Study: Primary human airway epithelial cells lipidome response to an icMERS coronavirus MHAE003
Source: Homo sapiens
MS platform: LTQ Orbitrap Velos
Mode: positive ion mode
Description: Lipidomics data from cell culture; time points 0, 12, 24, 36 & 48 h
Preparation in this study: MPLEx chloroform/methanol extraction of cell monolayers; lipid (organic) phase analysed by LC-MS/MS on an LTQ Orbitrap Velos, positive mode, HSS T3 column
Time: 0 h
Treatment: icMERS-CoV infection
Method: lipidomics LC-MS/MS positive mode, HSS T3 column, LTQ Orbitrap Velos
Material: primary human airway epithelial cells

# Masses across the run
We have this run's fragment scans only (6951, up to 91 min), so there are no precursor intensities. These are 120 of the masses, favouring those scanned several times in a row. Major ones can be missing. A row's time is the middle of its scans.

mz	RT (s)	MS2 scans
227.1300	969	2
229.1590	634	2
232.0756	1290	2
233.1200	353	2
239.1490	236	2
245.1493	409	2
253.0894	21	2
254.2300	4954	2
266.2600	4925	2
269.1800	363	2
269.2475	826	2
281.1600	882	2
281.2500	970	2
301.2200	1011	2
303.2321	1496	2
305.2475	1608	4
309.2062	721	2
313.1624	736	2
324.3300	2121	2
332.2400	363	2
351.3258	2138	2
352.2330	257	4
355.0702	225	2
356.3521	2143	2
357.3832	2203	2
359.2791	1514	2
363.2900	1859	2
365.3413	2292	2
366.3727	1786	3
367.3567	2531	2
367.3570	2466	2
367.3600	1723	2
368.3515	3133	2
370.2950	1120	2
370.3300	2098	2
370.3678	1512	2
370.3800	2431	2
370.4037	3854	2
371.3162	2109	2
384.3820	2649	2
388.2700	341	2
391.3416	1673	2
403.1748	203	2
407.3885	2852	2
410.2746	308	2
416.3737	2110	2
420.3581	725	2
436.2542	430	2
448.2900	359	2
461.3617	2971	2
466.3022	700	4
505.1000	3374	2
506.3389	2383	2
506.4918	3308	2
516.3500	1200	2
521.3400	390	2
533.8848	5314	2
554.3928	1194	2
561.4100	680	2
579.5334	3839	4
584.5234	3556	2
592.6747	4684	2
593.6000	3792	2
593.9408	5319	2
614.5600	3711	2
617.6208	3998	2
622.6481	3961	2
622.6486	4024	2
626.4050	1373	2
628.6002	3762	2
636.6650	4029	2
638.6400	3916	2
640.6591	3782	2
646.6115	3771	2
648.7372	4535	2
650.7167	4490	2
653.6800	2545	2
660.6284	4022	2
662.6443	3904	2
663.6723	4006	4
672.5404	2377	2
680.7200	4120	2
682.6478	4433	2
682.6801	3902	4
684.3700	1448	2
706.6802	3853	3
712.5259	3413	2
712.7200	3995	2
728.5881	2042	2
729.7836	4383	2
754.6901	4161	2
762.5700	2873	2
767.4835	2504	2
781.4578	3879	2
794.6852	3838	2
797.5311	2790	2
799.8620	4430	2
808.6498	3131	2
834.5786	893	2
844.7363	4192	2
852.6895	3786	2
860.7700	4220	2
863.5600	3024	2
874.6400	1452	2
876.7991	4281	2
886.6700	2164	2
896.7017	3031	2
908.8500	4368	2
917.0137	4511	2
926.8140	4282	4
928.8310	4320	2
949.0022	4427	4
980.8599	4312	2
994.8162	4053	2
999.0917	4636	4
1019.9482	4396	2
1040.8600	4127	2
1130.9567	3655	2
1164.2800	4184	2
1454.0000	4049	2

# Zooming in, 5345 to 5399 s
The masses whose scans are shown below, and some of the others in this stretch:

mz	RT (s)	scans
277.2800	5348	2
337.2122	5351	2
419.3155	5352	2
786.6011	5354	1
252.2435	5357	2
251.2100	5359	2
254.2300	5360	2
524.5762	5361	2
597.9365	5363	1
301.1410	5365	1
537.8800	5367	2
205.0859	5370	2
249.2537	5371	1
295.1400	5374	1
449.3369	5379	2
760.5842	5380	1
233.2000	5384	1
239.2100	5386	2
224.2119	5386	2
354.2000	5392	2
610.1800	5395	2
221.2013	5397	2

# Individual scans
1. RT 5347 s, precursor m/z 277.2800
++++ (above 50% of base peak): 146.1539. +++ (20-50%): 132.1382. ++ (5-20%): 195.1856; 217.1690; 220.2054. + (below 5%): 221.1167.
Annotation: No formula scored well. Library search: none.

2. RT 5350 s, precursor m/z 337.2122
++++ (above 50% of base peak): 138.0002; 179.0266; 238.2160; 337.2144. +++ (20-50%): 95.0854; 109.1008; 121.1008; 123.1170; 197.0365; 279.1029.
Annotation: Small ions: 123.1170 C9H15+, 121.1008 C9H13+, 109.1008 C8H13+, 95.0854 C7H11+. No formula scored well. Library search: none.

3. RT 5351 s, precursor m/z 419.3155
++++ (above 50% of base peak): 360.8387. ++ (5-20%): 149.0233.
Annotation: C26H43O4+; most likely C26H42O4 as [M+H]+. No structure assigned. Some main peaks are unassigned, so the spectrum may be mixed.

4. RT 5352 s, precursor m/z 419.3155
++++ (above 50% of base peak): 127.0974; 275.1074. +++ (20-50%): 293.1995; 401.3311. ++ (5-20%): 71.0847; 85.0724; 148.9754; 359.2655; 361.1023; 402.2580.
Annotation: Ion formula probably C26H43O4+. This scan alone may not settle the call. Some main peaks are unassigned, so the spectrum may be mixed.

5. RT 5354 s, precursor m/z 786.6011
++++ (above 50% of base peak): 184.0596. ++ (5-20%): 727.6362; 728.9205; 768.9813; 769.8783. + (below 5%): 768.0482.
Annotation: Ion formula probably C44H85NO8P+. This scan alone may not settle the call. Confidence 0.73.
Fragment ions:
- 184.0596 C8H10NO4+

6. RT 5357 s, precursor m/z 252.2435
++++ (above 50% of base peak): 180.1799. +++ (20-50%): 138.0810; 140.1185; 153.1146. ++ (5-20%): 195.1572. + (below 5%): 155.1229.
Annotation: The ion is C15H30N3+. This scan alone may not settle the call. Some main peaks are unassigned, so the spectrum may be mixed.

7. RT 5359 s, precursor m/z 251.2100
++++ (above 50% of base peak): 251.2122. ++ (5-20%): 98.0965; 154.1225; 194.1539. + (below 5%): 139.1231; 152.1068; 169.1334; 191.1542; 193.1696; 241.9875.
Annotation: Candidate ion formulas, none certain: C15H27N2O+, score 0.85. Top candidate: [M+H]+ of C15H26N2O. If C15H27N2O+: assigned product ions: 194.1539 C12H20NO+, 193.1696 C12H21N2+, 191.1542 C12H19N2+, 169.1334 C9H17N2O+, 154.1225 C9H16NO+, 152.1068 C9H14NO+, 139.1231 C8H15N2+, 98.0965 C6H12N+. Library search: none.

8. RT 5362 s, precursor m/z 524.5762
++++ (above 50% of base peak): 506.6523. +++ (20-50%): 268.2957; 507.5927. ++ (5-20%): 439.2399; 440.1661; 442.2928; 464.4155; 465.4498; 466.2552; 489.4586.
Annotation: Ion formula probably C35H74NO+.

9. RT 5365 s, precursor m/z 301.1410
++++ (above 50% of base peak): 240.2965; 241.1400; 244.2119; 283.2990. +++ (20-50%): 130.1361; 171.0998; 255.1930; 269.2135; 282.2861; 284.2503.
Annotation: Ion formula probably C16H22NaO4+.

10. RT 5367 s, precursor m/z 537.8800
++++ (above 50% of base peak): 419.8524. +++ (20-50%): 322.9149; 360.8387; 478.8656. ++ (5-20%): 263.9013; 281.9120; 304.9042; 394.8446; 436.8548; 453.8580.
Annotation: Reads as inorganic or metal-containing ion. Confidence 0.80.

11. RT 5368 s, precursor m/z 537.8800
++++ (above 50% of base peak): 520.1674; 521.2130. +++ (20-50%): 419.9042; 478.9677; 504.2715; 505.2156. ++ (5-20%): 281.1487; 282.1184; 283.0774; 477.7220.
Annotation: Reads as inorganic or metal-containing ion. This scan alone may not settle the call. Confidence 0.78.

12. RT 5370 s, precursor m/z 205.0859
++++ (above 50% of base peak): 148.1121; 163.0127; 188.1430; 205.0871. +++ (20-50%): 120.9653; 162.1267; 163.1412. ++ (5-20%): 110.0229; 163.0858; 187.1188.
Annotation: No formula scored well. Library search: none.

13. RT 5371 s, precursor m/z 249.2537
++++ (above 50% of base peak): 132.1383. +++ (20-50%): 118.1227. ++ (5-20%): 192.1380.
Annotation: Small ions: 132.1383 C7H18NO+, 118.1227 C6H16NO+. No formula scored well. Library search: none.

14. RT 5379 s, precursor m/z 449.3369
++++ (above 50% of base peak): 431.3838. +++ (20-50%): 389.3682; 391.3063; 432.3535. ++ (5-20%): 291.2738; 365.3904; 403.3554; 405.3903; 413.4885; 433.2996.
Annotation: Ion formula probably C26H45N2O4+. This scan alone may not settle the call. Some main peaks are unassigned, so the spectrum may be mixed.

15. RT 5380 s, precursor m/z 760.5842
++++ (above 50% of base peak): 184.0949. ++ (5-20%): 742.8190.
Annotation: Ion formula probably C42H83NO8P+. This scan alone may not settle the call.

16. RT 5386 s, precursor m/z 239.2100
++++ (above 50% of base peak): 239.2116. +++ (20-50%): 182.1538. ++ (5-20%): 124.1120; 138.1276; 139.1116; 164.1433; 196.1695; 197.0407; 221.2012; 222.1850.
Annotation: C14H27N2O+; most likely C14H26N2O as [M+H]+. No structure assigned. Confidence 0.71.
Fragment ions:
- 239.2116 C14H27N2O+ (precursor)
- 222.1850 C14H24NO+ (loss of NH3)
- 221.2012 C14H25N2+ (loss of H2O)
- 196.1695 C12H22NO+ (loss of C2H5N)
- 182.1538 C11H20NO+ (loss of C3H7N)
- 164.1433 C11H18N+ (loss of C3H9NO)
- 139.1116 C9H15O+
- 138.1276 C9H16N+
- 124.1120 C8H14N+

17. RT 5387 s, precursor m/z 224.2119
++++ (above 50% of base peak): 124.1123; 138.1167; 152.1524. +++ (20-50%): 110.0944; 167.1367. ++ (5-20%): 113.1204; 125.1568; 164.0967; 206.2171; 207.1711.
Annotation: The ion is C13H26N3+. This scan alone may not settle the call. Some main peaks are unassigned, so the spectrum may be mixed.

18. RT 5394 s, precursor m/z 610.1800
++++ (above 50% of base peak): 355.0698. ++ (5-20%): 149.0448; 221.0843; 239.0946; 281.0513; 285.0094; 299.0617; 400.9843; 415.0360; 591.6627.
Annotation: Reads as siloxane background ion. This scan alone may not settle the call. Confidence 0.82.

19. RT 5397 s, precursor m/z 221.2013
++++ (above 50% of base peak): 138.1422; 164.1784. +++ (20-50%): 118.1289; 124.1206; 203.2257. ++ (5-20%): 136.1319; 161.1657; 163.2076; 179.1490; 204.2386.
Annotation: Ion formula probably C14H25N2+. Another ion of the same compound would help confirm this. Some main peaks are unassigned, so the spectrum may be mixed.

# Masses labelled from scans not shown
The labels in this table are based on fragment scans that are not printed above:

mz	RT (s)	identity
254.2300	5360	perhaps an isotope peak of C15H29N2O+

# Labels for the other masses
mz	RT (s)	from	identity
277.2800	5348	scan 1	unknown
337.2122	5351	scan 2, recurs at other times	unknown (perhaps background, or a peak's tail)
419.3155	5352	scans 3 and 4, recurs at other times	probably C26H42O4 [M+H]+ (the spectrum may be mixed) (perhaps background, or a peak's tail)
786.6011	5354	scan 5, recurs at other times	tentatively C44H85NO8P+ (perhaps background, or a peak's tail)
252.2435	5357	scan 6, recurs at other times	probably C15H30N3+ (the spectrum may be mixed) (perhaps background, or a peak's tail)
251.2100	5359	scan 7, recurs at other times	unknown (perhaps background, or a peak's tail)
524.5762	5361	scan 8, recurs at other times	tentatively C35H74NO+ (perhaps background, or a peak's tail)
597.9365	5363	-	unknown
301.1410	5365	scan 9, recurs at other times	tentatively C16H22NaO4+ (perhaps background, or a peak's tail)
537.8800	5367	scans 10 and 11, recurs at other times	probably an inorganic or metal-containing ion (perhaps background, or a peak's tail)
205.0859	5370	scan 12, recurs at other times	unknown (perhaps background, or a peak's tail)
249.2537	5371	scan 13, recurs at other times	unknown (perhaps background, or a peak's tail)
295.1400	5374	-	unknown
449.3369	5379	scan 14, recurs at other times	tentatively C26H45N2O4+ (the spectrum may be mixed) (perhaps background, or a peak's tail)
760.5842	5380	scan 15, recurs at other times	tentatively C42H83NO8P+ (perhaps background, or a peak's tail)
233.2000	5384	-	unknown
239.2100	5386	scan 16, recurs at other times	probably C14H26N2O [M+H]+ (perhaps background, or a peak's tail)
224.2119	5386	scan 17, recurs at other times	probably C13H26N3+ (the spectrum may be mixed) (perhaps background, or a peak's tail)
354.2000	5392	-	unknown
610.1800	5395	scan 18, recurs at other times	probably a siloxane background ion (perhaps background, or a peak's tail)
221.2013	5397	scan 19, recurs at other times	tentatively C14H25N2+ (the spectrum may be mixed) (perhaps background, or a peak's tail)